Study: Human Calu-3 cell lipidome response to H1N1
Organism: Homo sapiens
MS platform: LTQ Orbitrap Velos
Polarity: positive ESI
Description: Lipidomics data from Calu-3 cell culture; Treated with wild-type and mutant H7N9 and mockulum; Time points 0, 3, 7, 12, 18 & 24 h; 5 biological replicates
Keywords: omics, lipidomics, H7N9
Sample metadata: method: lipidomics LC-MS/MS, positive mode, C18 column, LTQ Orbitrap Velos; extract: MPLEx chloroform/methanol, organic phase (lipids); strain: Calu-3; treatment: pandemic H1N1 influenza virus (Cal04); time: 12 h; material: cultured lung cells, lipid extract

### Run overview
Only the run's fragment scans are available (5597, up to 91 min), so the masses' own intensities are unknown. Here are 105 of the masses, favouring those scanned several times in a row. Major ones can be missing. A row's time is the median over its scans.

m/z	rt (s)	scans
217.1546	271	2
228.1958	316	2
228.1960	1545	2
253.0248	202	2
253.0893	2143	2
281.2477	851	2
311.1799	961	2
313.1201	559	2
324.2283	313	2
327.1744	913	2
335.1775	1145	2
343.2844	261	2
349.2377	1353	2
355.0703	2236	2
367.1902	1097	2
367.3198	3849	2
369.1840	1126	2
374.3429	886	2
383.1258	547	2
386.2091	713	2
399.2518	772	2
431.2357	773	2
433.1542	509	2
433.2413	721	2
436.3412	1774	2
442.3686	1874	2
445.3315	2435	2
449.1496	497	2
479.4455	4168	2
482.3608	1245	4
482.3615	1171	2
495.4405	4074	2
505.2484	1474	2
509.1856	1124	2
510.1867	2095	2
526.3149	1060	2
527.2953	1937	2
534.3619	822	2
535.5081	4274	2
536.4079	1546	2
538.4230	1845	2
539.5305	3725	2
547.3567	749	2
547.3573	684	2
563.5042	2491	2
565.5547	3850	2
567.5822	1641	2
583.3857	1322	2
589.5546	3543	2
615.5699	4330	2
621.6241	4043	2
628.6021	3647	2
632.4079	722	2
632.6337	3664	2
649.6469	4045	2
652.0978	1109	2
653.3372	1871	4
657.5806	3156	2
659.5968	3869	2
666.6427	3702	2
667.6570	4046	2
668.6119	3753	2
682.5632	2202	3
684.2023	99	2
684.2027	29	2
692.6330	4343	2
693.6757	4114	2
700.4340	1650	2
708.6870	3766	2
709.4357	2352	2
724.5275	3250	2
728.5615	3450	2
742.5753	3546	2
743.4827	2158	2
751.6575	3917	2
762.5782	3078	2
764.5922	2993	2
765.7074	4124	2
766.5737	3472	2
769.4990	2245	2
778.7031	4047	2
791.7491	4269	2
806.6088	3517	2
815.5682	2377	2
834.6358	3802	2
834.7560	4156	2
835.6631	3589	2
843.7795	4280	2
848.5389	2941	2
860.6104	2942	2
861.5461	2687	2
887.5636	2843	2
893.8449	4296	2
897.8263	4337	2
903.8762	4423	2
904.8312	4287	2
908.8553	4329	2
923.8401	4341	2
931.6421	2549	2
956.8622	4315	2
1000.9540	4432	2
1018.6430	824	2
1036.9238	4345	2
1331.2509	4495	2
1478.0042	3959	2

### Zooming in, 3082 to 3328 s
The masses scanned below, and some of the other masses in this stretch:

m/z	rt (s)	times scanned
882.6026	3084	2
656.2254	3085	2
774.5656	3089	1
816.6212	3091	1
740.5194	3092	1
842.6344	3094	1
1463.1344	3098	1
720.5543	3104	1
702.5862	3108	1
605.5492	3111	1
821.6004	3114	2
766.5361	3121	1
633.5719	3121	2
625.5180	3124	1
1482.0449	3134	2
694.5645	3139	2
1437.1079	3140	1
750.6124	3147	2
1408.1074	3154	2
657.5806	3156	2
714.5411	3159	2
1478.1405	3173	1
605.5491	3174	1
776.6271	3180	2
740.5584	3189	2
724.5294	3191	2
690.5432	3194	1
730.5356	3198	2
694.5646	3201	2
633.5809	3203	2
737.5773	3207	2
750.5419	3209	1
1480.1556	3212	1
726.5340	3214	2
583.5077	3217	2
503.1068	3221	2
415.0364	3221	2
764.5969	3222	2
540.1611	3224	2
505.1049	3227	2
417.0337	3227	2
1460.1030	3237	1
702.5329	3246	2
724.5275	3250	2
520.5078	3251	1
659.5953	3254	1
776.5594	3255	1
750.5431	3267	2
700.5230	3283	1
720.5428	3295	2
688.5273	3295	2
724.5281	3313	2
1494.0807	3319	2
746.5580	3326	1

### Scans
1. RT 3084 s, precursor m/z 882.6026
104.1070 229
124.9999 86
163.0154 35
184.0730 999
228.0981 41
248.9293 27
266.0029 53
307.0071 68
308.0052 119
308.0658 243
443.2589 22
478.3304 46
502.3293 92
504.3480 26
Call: Fragments are those of a phosphatidylcholine. Mass fits PC 44:10, C52H84NO8P, as [M+H]+. Only the total of carbons and double bonds is known.
Peaks: 308.0658: C11H17O8P+•; 184.0730: C5H15NO4P+; 124.9999: C2H6O4P+; 104.1070: C5H14NO+

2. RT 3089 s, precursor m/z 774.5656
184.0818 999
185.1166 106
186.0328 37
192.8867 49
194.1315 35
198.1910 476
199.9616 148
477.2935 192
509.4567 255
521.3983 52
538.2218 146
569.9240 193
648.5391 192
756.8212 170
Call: Best ion formula, uncertain: C42H81NO9P+.

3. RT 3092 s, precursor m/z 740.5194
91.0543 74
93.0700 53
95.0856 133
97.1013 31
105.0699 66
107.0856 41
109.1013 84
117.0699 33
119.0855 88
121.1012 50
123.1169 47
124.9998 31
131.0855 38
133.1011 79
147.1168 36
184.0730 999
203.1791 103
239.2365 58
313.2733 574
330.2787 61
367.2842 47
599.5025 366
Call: Ion formula C41H75NO8P+; adduct and structure open.
Peaks: 599.5025: C39H67O4+; 367.2842: C22H39O4+; 330.2787: C22H36NO+; 313.2733: C19H37O3+; 239.2365: C16H31O+; 203.1791: C15H23+; 184.0730: C5H15NO4P+; 133.1011: C10H13+; 123.1169: C9H15+; 121.1012: C9H13+; 119.0855: C9H11+; 109.1013: C8H13+; 107.0856: C8H11+; 105.0699: C8H9+; 95.0856: C7H11+; 93.0700: C7H9+; 91.0543: C7H7+

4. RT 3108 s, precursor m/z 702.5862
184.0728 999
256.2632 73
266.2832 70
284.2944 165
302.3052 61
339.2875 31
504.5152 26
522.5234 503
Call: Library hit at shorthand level: HexCer 34:0;O2 | C40H79NO8 | [M+H]+.
Peaks: 522.5234: C34H68NO2+; 504.5152: C34H66NO+; 302.3052: C18H40NO2+; 284.2944: C18H38NO+; 266.2832: C18H36N+; 256.2632: C16H34NO+

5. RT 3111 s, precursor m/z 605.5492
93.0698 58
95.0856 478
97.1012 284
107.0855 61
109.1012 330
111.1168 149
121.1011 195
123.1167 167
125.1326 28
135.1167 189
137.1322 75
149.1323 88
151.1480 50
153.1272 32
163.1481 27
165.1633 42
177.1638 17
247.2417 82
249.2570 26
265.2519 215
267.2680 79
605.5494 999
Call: Ion C39H73O4+, likely [M+H-H2O]+ of C39H74O5; structure open.
Peaks: 605.5494: C39H73O4+ precursor; 267.2680: C18H35O+; 265.2519: C18H33O+; 249.2570: C18H33+; 247.2417: C18H31+; 165.1633: C12H21+; 163.1481: C12H19+; 153.1272: C10H17O+; 151.1480: C11H19+; 149.1323: C11H17+; 137.1322: C10H17+; 135.1167: C10H15+; 125.1326: C9H17+; 123.1167: C9H15+; 121.1011: C9H13+; 111.1168: C8H15+; 109.1012: C8H13+; 107.0855: C8H11+; 97.1012: C7H13+; 95.0856: C7H11+; 93.0698: C7H9+

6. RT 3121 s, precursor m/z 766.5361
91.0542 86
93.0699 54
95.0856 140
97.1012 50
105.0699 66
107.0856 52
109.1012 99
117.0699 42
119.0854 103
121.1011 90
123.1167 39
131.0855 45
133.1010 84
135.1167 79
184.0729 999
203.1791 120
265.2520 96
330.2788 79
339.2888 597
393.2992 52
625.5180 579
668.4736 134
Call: Ion formula C43H77NO8P+; adduct and structure open.
Peaks: 668.4736: C38H69O7P+•; 625.5180: C41H69O4+; 393.2992: C24H41O4+; 339.2888: C21H39O3+; 330.2788: C22H36NO+; 265.2520: C18H33O+; 203.1791: C15H23+; 184.0729: C5H15NO4P+; 135.1167: C10H15+; 133.1010: C10H13+; 131.0855: C10H11+; 121.1011: C9H13+; 119.0854: C9H11+; 117.0699: C9H9+; 109.1012: C8H13+; 107.0856: C8H11+; 105.0699: C8H9+; 97.1012: C7H13+; 95.0856: C7H11+; 93.0699: C7H9+; 91.0542: C7H7+

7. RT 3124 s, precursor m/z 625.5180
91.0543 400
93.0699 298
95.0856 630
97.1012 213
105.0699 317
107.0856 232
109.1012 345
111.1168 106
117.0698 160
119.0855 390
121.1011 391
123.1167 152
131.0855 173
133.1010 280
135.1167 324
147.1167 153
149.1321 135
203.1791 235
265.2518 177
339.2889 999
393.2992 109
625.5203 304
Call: Ion formula C41H69O4+; adduct and structure open.
Peaks: 625.5203: C41H69O4+ precursor; 393.2992: C24H41O4+; 339.2889: C21H39O3+; 265.2518: C18H33O+; 203.1791: C15H23+; 149.1321: C11H17+; 147.1167: C11H15+; 135.1167: C10H15+; 133.1010: C10H13+; 131.0855: C10H11+; 123.1167: C9H15+; 121.1011: C9H13+; 119.0855: C9H11+; 117.0698: C9H9+; 111.1168: C8H15+; 109.1012: C8H13+; 107.0856: C8H11+; 105.0699: C8H9+; 97.1012: C7H13+; 95.0856: C7H11+; 93.0699: C7H9+; 91.0543: C7H7+

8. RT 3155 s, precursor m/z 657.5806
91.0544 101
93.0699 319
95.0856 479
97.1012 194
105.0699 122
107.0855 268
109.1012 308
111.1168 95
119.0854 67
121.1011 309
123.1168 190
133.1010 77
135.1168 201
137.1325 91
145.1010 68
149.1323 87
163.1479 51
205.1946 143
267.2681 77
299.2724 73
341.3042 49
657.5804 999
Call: Ion C43H77O4+, likely [M+H-H2O]+ of C43H78O5; structure open.
Peaks: 657.5804: C43H77O4+ precursor; 341.3042: C21H41O3+; 299.2724: C22H35+; 267.2681: C18H35O+; 205.1946: C15H25+; 163.1479: C12H19+; 149.1323: C11H17+; 145.1010: C11H13+; 137.1325: C10H17+; 135.1168: C10H15+; 133.1010: C10H13+; 123.1168: C9H15+; 121.1011: C9H13+; 119.0854: C9H11+; 111.1168: C8H15+; 109.1012: C8H13+; 107.0855: C8H11+; 105.0699: C8H9+; 97.1012: C7H13+; 95.0856: C7H11+; 93.0699: C7H9+; 91.0544: C7H7+

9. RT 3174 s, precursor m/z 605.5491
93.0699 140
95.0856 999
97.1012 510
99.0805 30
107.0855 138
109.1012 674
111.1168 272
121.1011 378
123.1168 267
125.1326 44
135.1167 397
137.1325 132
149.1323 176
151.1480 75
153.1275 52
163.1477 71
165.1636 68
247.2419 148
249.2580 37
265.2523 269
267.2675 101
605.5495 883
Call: Ion C39H73O4+, likely [M+H-H2O]+ of C39H74O5; structure open.
Peaks: 605.5495: C39H73O4+ precursor; 267.2675: C18H35O+; 265.2523: C18H33O+; 247.2419: C18H31+; 165.1636: C12H21+; 163.1477: C12H19+; 153.1275: C10H17O+; 151.1480: C11H19+; 149.1323: C11H17+; 137.1325: C10H17+; 135.1167: C10H15+; 125.1326: C9H17+; 123.1168: C9H15+; 121.1011: C9H13+; 111.1168: C8H15+; 109.1012: C8H13+; 107.0855: C8H11+; 97.1012: C7H13+; 95.0856: C7H11+; 93.0699: C7H9+

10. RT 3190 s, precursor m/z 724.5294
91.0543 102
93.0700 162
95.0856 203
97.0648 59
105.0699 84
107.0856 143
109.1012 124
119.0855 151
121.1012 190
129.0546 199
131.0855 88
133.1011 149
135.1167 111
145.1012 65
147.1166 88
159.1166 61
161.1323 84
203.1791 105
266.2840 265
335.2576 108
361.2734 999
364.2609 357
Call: Ion formula C41H75NO7P+; adduct and structure open.
Peaks: 364.2609: C18H39NO4P+; 361.2734: C23H37O3+; 335.2576: C21H35O3+; 266.2840: C18H36N+; 203.1791: C15H23+; 161.1323: C12H17+; 159.1166: C12H15+; 147.1166: C11H15+; 145.1012: C11H13+; 135.1167: C10H15+; 133.1011: C10H13+; 131.0855: C10H11+; 129.0546: C6H9O3+; 121.1012: C9H13+; 119.0855: C9H11+; 109.1012: C8H13+; 107.0856: C8H11+; 105.0699: C8H9+; 97.0648: C6H9O+; 95.0856: C7H11+; 93.0700: C7H9+; 91.0543: C7H7+

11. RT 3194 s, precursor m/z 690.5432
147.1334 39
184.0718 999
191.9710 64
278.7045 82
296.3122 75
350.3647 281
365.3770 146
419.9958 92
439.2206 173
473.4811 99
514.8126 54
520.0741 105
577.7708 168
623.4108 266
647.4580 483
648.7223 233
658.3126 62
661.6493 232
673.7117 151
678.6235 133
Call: [M+H]+ of PC O-30:1, C38H76NO7P (rule-based lipid annotation).
Peaks: 365.3770: C25H49O+

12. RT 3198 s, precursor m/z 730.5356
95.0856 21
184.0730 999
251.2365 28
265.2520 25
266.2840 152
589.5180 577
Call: Ion formula C40H77NO8P+; adduct and structure open.
Peaks: 589.5180: C38H69O4+; 266.2840: C18H36N+; 184.0730: C5H15NO4P+

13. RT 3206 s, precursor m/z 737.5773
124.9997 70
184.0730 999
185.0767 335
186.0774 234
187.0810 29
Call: Formula candidates: C39H82N2O8P+ 0.15.

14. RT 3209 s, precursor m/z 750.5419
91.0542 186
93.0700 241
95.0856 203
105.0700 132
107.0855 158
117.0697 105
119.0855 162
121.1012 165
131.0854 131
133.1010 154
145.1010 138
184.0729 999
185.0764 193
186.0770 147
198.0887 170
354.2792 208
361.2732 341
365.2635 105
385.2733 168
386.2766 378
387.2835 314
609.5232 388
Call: Ion formula C43H77NO7P+; adduct and structure open.
Peaks: 609.5232: C41H69O3+; 361.2732: C23H37O3+; 354.2792: C24H36NO+; 198.0887: C6H17NO4P+; 184.0729: C5H15NO4P+; 145.1010: C11H13+; 133.1010: C10H13+; 131.0854: C10H11+; 121.1012: C9H13+; 119.0855: C9H11+; 117.0697: C9H9+; 107.0855: C8H11+; 105.0700: C8H9+; 95.0856: C7H11+; 93.0700: C7H9+; 91.0542: C7H7+

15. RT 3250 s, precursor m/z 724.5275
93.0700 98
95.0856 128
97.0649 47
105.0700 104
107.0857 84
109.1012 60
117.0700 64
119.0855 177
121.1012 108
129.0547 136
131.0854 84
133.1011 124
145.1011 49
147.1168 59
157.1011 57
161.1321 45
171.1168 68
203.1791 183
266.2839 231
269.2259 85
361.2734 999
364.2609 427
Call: Ion formula C41H75NO7P+; adduct and structure open. Class: Glycerophospholipids.
Peaks: 364.2609: C18H39NO4P+; 361.2734: C23H37O3+; 269.2259: C20H29+; 266.2839: C18H36N+; 203.1791: C15H23+; 171.1168: C13H15+; 161.1321: C12H17+; 157.1011: C12H13+; 147.1168: C11H15+; 145.1011: C11H13+; 133.1011: C10H13+; 131.0854: C10H11+; 129.0547: C6H9O3+; 121.1012: C9H13+; 119.0855: C9H11+; 117.0700: C9H9+; 109.1012: C8H13+; 107.0857: C8H11+; 105.0700: C8H9+; 97.0649: C6H9O+; 95.0856: C7H11+; 93.0700: C7H9+

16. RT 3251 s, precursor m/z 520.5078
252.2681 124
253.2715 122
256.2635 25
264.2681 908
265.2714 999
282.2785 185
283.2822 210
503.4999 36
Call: Lipid: Cer 18:1;O2/16:0 (C34H67NO3, [M+H-H2O]+).
Peaks: 282.2785: C18H36NO+; 264.2681: C18H34N+; 252.2681: C17H34N+

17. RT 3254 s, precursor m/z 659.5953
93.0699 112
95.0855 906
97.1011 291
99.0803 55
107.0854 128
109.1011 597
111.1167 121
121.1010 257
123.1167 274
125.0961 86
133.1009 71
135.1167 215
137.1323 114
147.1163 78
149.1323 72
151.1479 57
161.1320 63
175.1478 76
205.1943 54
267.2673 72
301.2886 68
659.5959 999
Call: Ion C43H79O4+, likely [M+H-H2O]+ of C43H80O5; structure open.
Peaks: 659.5959: C43H79O4+ precursor; 301.2886: C22H37+; 267.2673: C18H35O+; 205.1943: C15H25+; 175.1478: C13H19+; 161.1320: C12H17+; 151.1479: C11H19+; 149.1323: C11H17+; 147.1163: C11H15+; 137.1323: C10H17+; 135.1167: C10H15+; 133.1009: C10H13+; 125.0961: C8H13O+; 123.1167: C9H15+; 121.1010: C9H13+; 111.1167: C8H15+; 109.1011: C8H13+; 107.0854: C8H11+; 99.0803: C6H11O+; 97.1011: C7H13+; 95.0855: C7H11+; 93.0699: C7H9+

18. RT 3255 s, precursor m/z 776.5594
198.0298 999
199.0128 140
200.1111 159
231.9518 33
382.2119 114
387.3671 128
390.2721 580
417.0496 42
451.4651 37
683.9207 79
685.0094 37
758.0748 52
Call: Best ion formula, uncertain: C45H79NO7P+. Class: Glycerophospholipids.

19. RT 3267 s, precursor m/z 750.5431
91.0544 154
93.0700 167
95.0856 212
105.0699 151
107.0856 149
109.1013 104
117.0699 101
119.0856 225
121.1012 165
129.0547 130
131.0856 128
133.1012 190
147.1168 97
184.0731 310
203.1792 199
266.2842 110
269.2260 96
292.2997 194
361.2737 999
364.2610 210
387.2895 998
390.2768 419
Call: Ion formula C43H77NO7P+; adduct and structure open.
Peaks: 390.2768: C20H41NO4P+; 387.2895: C25H39O3+; 364.2610: C18H39NO4P+; 361.2737: C23H37O3+; 292.2997: C20H38N+; 269.2260: C20H29+; 266.2842: C18H36N+; 203.1792: C15H23+; 184.0731: C5H15NO4P+; 147.1168: C11H15+; 133.1012: C10H13+; 131.0856: C10H11+; 129.0547: C6H9O3+; 121.1012: C9H13+; 119.0856: C9H11+; 117.0699: C9H9+; 109.1013: C8H13+; 107.0856: C8H11+; 105.0699: C8H9+; 95.0856: C7H11+; 93.0700: C7H9+; 91.0544: C7H7+

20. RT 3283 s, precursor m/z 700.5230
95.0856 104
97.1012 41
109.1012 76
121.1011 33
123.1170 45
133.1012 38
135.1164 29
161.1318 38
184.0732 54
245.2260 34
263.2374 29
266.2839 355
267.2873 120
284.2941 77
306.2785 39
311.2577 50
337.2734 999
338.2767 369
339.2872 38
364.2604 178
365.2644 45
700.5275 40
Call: PE O-34:3, C39H74NO7P, [M+H]+ (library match).
Peaks: 700.5275: C39H75NO7P+ precursor; 364.2604: C18H39NO4P+; 337.2734: C21H37O3+; 284.2941: C18H38NO+; 266.2839: C18H36N+; 263.2374: C18H31O+; 245.2260: C18H29+; 161.1318: C12H17+; 135.1164: C10H15+; 133.1012: C10H13+; 123.1170: C9H15+; 121.1011: C9H13+; 109.1012: C8H13+; 97.1012: C7H13+; 95.0856: C7H11+

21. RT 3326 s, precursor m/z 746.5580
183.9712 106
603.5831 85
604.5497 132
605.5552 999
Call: Formula candidates: C41H82NO6P2+ 0.17.

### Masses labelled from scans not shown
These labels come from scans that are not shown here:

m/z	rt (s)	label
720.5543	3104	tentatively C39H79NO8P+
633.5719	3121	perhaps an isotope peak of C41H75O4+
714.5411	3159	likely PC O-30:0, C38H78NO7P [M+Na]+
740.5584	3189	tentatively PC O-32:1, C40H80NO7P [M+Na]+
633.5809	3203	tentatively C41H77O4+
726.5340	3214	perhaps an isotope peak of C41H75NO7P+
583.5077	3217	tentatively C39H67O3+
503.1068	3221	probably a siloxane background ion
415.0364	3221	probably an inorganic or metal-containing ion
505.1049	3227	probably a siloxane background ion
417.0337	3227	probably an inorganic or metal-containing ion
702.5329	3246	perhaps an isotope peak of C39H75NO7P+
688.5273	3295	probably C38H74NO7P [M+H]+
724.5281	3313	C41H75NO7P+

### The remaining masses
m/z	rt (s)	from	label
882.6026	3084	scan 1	PC 44:10, C52H84NO8P [M+H]+
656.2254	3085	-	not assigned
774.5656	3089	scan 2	tentatively C42H81NO9P+
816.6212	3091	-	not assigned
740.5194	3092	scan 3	C41H75NO8P+
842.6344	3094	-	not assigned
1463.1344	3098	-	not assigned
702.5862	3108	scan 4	putatively HexCer 34:0;O2, C40H79NO8 [M+H]+
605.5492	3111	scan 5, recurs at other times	probably C39H74O5 [M+H-H2O]+ (perhaps background, or a peak's tail)
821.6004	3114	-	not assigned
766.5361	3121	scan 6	C43H77NO8P+
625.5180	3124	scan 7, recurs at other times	C41H69O4+ (perhaps background, or a peak's tail)
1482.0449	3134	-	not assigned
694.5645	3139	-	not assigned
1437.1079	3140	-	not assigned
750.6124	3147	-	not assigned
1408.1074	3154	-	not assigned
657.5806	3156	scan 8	probably C43H78O5 [M+H-H2O]+
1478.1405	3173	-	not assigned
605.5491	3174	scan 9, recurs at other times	probably C39H74O5 [M+H-H2O]+ (perhaps background, or a peak's tail)
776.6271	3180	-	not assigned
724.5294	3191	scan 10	C41H75NO7P+
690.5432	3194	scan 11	PC O-30:1, C38H76NO7P [M+H]+
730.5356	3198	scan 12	C40H77NO8P+
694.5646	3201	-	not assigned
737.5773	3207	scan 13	not assigned
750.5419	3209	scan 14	C43H77NO7P+
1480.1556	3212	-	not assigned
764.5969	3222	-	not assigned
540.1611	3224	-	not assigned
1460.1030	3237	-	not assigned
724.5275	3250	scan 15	C41H75NO7P+
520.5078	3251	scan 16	Cer 18:1;O2/16:0, C34H67NO3 [M+H-H2O]+
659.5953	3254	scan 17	probably C43H80O5 [M+H-H2O]+
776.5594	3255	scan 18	tentatively C45H79NO7P+
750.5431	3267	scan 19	C43H77NO7P+
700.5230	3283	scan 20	putatively PE O-34:3, C39H74NO7P [M+H]+
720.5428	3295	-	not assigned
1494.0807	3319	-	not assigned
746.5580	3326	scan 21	not assigned